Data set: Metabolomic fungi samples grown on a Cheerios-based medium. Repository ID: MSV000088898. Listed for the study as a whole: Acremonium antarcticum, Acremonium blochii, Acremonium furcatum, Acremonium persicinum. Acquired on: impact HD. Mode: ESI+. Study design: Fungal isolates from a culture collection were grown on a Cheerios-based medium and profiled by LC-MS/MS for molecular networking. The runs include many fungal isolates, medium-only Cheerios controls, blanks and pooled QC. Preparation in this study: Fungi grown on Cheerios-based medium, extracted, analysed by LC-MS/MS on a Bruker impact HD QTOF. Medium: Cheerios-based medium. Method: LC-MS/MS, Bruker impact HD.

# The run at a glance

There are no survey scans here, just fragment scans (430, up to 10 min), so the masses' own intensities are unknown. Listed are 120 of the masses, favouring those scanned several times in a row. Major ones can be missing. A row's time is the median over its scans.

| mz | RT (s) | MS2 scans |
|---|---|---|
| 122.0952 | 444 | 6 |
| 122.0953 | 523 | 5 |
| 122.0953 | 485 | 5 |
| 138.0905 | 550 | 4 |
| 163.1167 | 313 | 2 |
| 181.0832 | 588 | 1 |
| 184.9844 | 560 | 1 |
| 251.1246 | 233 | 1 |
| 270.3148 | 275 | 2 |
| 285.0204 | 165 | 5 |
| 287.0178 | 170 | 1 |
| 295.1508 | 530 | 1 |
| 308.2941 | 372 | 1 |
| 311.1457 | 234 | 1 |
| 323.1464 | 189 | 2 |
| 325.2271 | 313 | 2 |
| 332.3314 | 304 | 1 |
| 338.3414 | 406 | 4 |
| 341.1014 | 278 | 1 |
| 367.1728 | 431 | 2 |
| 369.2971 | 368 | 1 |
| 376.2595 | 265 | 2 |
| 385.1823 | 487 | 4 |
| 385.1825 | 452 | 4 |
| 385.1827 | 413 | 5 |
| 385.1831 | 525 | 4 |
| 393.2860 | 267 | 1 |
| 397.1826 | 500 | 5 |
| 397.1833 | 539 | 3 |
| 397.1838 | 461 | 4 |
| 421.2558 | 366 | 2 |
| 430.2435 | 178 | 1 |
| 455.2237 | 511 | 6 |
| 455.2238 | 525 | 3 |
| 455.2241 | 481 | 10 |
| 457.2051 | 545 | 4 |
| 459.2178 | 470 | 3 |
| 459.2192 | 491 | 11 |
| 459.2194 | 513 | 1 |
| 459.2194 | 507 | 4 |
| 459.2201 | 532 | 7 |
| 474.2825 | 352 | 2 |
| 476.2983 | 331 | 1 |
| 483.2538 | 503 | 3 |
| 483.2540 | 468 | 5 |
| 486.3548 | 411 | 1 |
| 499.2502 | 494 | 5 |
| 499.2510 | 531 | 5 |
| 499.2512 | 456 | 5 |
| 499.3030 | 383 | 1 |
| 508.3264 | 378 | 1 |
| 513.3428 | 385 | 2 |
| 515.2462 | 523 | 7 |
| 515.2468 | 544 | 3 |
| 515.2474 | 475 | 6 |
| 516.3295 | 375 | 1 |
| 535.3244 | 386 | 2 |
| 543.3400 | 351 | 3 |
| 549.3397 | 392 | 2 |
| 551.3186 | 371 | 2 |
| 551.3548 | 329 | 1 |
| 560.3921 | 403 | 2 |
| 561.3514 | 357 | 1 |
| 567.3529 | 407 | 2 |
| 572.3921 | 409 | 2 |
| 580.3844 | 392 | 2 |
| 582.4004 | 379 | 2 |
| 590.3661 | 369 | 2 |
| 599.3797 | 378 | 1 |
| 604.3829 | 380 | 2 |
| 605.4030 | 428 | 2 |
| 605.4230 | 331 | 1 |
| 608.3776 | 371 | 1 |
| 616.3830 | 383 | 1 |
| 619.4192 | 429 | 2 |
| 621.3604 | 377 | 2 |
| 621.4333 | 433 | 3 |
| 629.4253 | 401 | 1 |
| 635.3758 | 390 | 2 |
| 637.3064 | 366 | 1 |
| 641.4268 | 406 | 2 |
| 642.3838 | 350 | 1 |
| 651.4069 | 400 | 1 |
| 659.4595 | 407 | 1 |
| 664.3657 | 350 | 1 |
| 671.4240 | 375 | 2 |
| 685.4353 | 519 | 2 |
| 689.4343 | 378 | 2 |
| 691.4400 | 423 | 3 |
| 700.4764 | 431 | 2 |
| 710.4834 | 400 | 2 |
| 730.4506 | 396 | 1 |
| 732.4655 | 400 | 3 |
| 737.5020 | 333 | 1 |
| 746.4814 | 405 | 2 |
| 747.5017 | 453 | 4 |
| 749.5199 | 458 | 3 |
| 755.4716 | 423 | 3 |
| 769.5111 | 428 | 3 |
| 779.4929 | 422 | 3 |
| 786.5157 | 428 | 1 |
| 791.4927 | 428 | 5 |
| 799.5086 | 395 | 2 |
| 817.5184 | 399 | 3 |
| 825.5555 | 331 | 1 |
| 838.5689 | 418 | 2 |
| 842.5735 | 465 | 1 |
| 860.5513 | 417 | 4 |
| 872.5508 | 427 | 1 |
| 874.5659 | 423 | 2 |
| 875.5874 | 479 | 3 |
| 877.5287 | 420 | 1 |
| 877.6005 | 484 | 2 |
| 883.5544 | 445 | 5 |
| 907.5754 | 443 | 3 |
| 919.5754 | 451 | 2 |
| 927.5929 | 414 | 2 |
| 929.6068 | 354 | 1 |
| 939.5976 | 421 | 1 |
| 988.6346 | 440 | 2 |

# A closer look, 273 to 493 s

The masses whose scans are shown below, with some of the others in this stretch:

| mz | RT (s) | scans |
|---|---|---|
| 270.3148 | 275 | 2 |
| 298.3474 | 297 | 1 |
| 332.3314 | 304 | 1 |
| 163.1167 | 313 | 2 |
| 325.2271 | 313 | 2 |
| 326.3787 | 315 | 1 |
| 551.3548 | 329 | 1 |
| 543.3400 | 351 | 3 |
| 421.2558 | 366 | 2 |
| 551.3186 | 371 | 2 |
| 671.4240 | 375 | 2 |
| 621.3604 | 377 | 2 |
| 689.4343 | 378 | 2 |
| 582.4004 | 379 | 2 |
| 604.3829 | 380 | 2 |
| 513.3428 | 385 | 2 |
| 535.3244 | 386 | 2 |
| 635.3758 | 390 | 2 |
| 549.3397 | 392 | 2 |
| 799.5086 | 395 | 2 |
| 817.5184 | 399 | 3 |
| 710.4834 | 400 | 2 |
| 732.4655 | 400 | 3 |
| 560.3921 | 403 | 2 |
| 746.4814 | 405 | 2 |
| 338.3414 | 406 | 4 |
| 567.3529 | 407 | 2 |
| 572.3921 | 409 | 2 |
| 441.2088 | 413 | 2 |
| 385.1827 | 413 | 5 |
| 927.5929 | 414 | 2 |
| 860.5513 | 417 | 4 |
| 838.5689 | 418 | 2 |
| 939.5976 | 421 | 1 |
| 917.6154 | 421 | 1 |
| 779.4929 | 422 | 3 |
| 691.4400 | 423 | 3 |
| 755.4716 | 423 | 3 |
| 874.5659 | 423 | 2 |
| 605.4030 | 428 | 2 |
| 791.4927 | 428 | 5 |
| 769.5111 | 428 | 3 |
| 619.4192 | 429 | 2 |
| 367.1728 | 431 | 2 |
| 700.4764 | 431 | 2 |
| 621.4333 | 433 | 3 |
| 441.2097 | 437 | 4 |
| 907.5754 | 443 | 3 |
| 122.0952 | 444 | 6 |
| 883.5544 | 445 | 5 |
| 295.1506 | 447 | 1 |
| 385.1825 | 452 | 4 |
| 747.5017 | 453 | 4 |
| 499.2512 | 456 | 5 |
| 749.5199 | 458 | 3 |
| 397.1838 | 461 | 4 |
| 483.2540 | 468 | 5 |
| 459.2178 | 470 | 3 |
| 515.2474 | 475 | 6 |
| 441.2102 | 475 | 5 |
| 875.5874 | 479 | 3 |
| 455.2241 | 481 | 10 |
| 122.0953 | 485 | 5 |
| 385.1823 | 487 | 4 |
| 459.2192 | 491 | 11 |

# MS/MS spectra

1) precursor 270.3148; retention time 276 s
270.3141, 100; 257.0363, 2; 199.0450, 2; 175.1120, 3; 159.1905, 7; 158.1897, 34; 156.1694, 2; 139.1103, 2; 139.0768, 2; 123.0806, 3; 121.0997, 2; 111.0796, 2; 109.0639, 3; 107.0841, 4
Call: Tentative composition C18H40N+. A better scan would help confirm this. Confidence 0.85.
Assigned peaks: 158.1897: C10H24N+; 270.3141: precursor

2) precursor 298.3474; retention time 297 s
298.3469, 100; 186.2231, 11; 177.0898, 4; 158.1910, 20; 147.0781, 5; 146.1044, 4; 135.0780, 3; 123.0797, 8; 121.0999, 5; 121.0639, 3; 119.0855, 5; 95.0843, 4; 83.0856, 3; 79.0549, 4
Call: Tentative composition C20H44N+.

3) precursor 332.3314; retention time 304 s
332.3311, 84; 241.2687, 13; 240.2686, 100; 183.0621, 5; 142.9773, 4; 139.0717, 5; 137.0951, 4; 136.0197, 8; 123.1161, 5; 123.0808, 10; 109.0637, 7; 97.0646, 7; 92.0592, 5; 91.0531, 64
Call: Ranked ion formulas (unconfirmed): C23H42N+, score 0.69. Under C23H42N+: assigned product ions: 240.2686 C16H34N+, 123.1161 C9H15+, 91.0531 C7H7+.

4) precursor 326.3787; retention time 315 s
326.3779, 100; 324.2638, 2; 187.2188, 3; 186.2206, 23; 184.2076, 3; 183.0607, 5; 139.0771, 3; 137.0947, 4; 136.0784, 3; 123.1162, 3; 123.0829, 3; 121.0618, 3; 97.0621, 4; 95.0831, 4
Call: [M]+ of C22H48N; a weak lead is Didecyl-dimethylammonium, CCCCCCCCCC[N+](C)(C)CCCCCCCCCC or something close to it.

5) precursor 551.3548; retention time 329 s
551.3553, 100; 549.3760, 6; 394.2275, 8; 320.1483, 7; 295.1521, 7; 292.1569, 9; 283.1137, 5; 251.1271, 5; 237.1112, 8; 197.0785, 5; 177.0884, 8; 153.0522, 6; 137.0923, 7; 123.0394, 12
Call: Not annotated.

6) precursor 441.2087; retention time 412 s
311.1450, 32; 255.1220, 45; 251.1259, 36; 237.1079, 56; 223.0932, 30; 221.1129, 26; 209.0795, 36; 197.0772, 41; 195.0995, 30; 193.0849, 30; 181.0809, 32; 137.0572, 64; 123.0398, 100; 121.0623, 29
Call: Ion C20H34NaO9+, likely [M+Na]+ of C20H34O9; structure open. A better scan would help confirm this. Confidence 0.81.
Assigned peaks: 121.0623: C6H10NaO+; 193.0849: C11H13O3+; 221.1129: C11H18NaO3+; 223.0932: C10H16NaO4+; 311.1450: C14H24NaO6+

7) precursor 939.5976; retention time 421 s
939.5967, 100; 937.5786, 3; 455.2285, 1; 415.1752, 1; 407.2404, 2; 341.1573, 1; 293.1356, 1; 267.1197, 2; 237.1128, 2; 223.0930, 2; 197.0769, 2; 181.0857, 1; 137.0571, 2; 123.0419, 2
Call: Tentative composition C56H84NaO10+. This ion alone may not settle the call. Confidence 0.74.
Assigned peaks: 223.0930: C10H16NaO4+; 267.1197: C12H20NaO5+; 455.2285: C23H35O9+; 939.5967: precursor

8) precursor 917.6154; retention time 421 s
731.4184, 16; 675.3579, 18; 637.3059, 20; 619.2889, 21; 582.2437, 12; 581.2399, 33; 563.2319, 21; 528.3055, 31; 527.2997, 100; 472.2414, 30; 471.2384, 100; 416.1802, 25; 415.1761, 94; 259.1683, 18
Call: Tentatively CC(C)(C)c1cc(CCC(=O)OCC(CO)(COC(=O)CCc2cc(C(C)(C)C)c(O)c(C(C)(C)C)c2)COC(=O)CCc2cc(C(C)(C)C)c(O)c(C(C)(C)C)c2)cc(C(C)(C)C)c1O (C56H84O10, [M+H]+). A better scan would help confirm this. Confidence 0.60.
Assigned peaks: 259.1683: C17H23O2+; 415.1761: C23H27O7+; 471.2384: C27H35O7+; 527.2997: C31H43O7+; 581.2399: C32H37O10+; 619.2889: C36H43O9+; 731.4184: C44H59O9+
Chance of each structure for C56H84O10 [M+H]+: 0.60 CC(C)(C)c1cc(CCC(=O)OCC(CO)(COC(=O)CCc2cc(C(C)(C)C)c(O)c(C(C)(C)C)c2)COC(=O)CCc2cc(C(C)(C)C)c(O)c(C(C)(C)C)c2)cc(C(C)(C)C)c1O; 0.40 none of these

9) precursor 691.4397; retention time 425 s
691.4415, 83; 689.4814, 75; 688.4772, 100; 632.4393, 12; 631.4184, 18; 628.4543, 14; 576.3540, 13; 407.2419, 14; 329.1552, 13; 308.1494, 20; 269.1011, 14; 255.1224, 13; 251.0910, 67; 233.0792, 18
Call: Ion C37H64NaO10+, likely [M+Na]+ of C37H64O10; structure open.

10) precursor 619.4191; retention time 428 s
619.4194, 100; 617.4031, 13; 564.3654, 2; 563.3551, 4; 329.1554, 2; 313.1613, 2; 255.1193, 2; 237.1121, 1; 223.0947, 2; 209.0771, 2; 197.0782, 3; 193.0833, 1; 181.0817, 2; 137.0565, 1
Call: Precursor loses C4H8 to 563.3551. Ranked ion formulas (unconfirmed): C34H60NaO8+, score 0.08.

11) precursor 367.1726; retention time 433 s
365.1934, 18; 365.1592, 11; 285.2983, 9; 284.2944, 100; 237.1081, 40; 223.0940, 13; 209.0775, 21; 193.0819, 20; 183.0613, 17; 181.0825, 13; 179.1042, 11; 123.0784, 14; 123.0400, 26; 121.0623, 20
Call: Tentative composition C19H27O7+. A better scan would help confirm this. Some main peaks are unassigned, so the spectrum may be mixed.

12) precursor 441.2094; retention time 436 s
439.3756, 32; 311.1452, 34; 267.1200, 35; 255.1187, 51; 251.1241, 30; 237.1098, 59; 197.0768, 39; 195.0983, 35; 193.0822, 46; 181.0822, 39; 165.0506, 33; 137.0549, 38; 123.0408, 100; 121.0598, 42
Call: Ion C20H34NaO9+, likely [M+Na]+ of C20H34O9; structure open. A better scan would help confirm this. Confidence 0.81.
Assigned peaks: 165.0506: C7H10NaO3+; 193.0822: C9H14NaO3+; 251.1241: C12H20NaO4+; 311.1452: C14H24NaO6+

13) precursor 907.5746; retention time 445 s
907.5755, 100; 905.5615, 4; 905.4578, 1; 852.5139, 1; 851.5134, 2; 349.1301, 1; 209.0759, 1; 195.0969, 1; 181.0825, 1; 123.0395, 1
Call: Tentative composition C48H84NaO14+. A better scan would help confirm this.

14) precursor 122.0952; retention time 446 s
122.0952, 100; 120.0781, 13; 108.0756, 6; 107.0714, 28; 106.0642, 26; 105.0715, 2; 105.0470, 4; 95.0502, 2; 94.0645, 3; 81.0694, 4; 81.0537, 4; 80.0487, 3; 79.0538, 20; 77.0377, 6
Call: Ion C8H12N+, likely [M+H]+ of C8H11N; structure open. Confidence 0.89.
Assigned peaks: 77.0377: C6H5+; 79.0538: C6H7+; 80.0487: C5H6N+; 81.0694: C6H9+; 94.0645: C6H8N+; 106.0642: C7H8N+; 122.0952: precursor
Chance of each structure for C8H11N [M+H]+: 0.21 2,4,6-Trimethylpyridine, Cc1cc(C)nc(C)c1; 0.04 3,5-Xylidine, Cc1cc(C)cc(N)c1; 0.03 2,3-Xylidine, Cc1cccc(N)c1C; 0.03 2,4-Dimethylaniline, Cc1ccc(N)c(C)c1; 0.69 none of these

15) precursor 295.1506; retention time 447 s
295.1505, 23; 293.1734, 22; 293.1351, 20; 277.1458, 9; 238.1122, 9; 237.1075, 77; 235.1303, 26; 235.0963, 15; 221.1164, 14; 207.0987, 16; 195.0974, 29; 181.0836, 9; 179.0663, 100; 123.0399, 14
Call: Tentative composition C14H24NaO5+. Confidence 0.80.
Assigned peaks: 179.0663: C8H12NaO3+; 207.0987: C10H16NaO3+; 221.1164: C13H17O3+; 235.1303: C12H20NaO3+; 295.1505: precursor
Chance of each structure for C14H24O5 [M+Na]+: 0.16 1,2-bis[(4S)-2,2-dimethyl-1,3-dioxolan-4-yl]but-3-en-2-ol, C=CC(O)(CC1COC(C)(C)O1)C1COC(C)(C)O1; 0.84 none of these

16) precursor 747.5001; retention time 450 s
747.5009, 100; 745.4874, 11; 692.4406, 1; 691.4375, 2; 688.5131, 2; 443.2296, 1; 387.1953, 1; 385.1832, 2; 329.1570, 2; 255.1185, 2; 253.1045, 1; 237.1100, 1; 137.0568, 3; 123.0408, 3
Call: Precursor loses C4H8 to 691.4375. Ranked ion formulas (unconfirmed): C41H72NaO10+, score 0.17.

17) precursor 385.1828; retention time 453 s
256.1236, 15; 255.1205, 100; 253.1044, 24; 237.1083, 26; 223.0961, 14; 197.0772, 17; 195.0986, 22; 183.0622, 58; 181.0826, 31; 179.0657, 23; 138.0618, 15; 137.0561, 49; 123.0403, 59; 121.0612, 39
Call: Tentative composition C17H30NaO8+. Confidence 0.60.
Assigned peaks: 121.0612: C6H10NaO+; 183.0622: C7H12NaO4+; 253.1044: C11H18NaO5+

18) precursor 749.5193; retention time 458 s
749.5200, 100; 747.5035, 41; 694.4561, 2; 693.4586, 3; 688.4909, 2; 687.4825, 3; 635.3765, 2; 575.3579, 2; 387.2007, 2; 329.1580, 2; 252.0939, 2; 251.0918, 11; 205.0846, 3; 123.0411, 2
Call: Ranked ion formulas (unconfirmed): C41H74NaO10+, score 0.10.

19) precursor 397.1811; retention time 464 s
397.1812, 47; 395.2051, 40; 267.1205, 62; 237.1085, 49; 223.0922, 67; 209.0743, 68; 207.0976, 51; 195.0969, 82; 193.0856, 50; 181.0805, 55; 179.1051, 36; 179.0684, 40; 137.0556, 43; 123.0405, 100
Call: Tentative composition C18H30NaO8+. A better scan would help confirm this.

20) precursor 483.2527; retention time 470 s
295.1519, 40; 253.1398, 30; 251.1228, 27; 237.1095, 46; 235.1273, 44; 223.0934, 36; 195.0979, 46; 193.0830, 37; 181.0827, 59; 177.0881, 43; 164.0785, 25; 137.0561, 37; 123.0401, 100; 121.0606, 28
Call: Tentative composition C23H40NaO9+. A better scan would help confirm this. Confidence 0.68.
Assigned peaks: 177.0881: C9H14NaO2+; 193.0830: C9H14NaO3+; 223.0934: C10H16NaO4+; 251.1228: C12H20NaO4+; 253.1398: C12H22NaO4+

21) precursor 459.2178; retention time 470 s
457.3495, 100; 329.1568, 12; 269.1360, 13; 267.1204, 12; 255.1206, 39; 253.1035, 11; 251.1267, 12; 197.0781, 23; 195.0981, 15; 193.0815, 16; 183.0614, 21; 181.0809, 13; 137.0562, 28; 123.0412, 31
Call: Likely magnesium adduct ion: MgC16H38N3O8Cl+. Confidence 0.85.

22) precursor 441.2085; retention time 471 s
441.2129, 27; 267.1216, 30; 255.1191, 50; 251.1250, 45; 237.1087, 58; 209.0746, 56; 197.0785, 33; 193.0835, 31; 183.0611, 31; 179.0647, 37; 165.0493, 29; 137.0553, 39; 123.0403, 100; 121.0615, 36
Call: Ion C20H34NaO9+, likely [M+Na]+ of C20H34O9; structure open. A better scan would help confirm this. Confidence 0.81.
Assigned peaks: 121.0615: C6H10NaO+; 183.0611: C7H12NaO4+; 193.0835: C9H14NaO3+; 251.1250: C12H20NaO4+; 441.2129: precursor

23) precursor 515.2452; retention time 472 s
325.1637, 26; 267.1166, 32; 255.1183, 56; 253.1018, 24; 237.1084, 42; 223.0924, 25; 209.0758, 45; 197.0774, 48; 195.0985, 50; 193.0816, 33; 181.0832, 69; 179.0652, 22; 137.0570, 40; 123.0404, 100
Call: Tentative composition C23H40NaO11+. A better scan would help confirm this. Confidence 0.67.
Assigned peaks: 193.0816: C9H14NaO3+; 223.0924: C10H16NaO4+; 253.1018: C20H13+; 267.1166: C21H15+

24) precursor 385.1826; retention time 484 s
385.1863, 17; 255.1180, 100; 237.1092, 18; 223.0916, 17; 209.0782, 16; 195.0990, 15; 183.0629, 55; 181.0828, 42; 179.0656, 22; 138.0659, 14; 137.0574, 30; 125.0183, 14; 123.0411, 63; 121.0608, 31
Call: Tentative composition C17H30NaO8+. Confidence 0.60.
Assigned peaks: 121.0608: C6H10NaO+; 183.0629: C7H12NaO4+; 385.1863: precursor

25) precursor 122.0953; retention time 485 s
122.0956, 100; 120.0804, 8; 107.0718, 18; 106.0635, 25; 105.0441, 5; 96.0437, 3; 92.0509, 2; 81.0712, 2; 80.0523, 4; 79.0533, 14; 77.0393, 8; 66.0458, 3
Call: Ion C8H12N+, likely [M+H]+ of C8H11N; structure open.

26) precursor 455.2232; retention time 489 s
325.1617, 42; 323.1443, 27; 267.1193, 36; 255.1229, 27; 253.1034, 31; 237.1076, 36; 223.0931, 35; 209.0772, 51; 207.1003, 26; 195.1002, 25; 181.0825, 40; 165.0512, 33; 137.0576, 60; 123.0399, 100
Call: Ion C21H36NaO9+, likely [M+Na]+ of C21H36O9; structure open. A better scan would help confirm this. Confidence 0.72.
Assigned peaks: 165.0512: C7H10NaO3+; 223.0931: C10H16NaO4+; 253.1034: C11H18NaO5+; 267.1193: C12H20NaO5+; 323.1443: C15H24NaO6+

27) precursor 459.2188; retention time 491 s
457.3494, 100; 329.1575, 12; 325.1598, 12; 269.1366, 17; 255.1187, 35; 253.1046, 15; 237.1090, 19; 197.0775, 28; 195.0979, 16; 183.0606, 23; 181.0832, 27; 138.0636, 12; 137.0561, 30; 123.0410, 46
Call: Likely magnesium adduct ion: MgC16H38N3O8Cl+. Confidence 0.85.

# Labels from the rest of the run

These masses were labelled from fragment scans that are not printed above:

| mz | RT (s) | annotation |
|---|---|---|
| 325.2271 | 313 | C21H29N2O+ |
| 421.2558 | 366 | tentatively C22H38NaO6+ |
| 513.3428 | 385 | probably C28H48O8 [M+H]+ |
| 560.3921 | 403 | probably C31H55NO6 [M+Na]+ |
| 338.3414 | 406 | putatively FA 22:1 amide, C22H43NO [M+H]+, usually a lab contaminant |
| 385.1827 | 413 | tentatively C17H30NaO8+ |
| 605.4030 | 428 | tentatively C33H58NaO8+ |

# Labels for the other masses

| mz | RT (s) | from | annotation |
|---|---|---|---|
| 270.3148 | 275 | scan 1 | tentatively C18H40N+ |
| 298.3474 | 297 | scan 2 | tentatively C20H44N+ |
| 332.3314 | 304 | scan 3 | unlabelled |
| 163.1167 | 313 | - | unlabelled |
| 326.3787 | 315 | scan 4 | tentatively Didecyl-dimethylammonium or an isomer, C22H48N [M]+, usually a lab contaminant |
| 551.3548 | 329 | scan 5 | unlabelled |
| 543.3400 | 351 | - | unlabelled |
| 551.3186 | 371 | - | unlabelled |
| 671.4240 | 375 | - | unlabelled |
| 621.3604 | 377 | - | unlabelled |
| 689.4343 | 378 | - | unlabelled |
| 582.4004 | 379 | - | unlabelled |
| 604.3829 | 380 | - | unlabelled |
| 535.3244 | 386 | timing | probably [M+Na]+ of the molecule that gives 513.3428 (C28H48O8) |
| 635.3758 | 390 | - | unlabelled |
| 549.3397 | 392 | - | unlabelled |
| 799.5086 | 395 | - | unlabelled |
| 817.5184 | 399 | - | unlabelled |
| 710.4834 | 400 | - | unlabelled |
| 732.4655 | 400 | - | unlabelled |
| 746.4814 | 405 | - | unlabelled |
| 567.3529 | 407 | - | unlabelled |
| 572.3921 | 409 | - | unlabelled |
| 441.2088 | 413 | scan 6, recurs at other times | probably C20H34O9 [M+Na]+ (perhaps background, or a peak's tail) |
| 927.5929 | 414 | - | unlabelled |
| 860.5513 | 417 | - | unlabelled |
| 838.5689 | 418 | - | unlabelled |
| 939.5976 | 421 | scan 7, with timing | probably [M+Na]+ of the molecule that gives 917.6154 (C56H84O10), usually a lab contaminant |
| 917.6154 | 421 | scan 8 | tentatively CC(C)(C)c1cc(CCC(=O)OCC(CO)(COC(=O)CCc2cc(C(C)(C)C)c(O)c(C(C)(C)C)c2)COC(=O)CCc2cc(C(C)(C)C)c(O)c(C(C)(C)C)c2)cc(C(C)(C)C)c1O, C56H84O10 [M+H]+, usually a lab contaminant |
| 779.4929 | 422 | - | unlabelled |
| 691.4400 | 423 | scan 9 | probably C37H64O10 [M+Na]+ |
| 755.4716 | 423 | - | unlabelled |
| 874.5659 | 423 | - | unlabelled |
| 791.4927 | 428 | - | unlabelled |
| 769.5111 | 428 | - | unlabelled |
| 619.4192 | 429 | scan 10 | unlabelled |
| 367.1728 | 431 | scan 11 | tentatively C19H27O7+ (the spectrum may be mixed) |
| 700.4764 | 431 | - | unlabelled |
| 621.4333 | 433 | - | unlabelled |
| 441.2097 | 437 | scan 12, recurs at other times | probably C20H34O9 [M+Na]+ (perhaps background, or a peak's tail) |
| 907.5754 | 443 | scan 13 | tentatively C48H84NaO14+ |
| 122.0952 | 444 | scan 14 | probably C8H11N [M+H]+ |
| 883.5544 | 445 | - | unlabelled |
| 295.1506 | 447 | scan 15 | tentatively C14H24NaO5+ |
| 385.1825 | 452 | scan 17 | tentatively C17H30NaO8+ |
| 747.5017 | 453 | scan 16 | unlabelled |
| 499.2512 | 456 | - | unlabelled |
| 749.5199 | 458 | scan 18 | unlabelled |
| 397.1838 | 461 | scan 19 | tentatively C18H30NaO8+ |
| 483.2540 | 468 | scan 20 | tentatively C23H40NaO9+ |
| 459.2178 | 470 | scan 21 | probably a magnesium adduct ion |
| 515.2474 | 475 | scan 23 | tentatively C23H40NaO11+ |
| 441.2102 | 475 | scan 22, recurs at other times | probably C20H34O9 [M+Na]+ (perhaps background, or a peak's tail) |
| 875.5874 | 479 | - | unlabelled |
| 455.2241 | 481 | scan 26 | probably C21H36O9 [M+Na]+ |
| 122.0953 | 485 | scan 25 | probably C8H11N [M+H]+ |
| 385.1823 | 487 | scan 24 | tentatively C17H30NaO8+ |
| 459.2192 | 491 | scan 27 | probably a magnesium adduct ion |

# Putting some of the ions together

- At 385 s, 2 masses probably come from one molecule, C28H48O8: 513.3428 [M+H]+ and 535.3244 [M+Na]+.
- At 421 s, 2 masses probably come from one molecule, tentatively CC(C)(C)c1cc(CCC(=O)OCC(CO)(COC(=O)CCc2cc(C(C)(C)C)c(O)c(C(C)(C)C)c2)COC(=O)CCc2cc(C(C)(C)C)c(O)c(C(C)(C)C)c2)cc(C(C)(C)C)c1O (C56H84O10), usually a lab contaminant: 917.6154 [M+H]+ and 939.5976 [M+Na]+.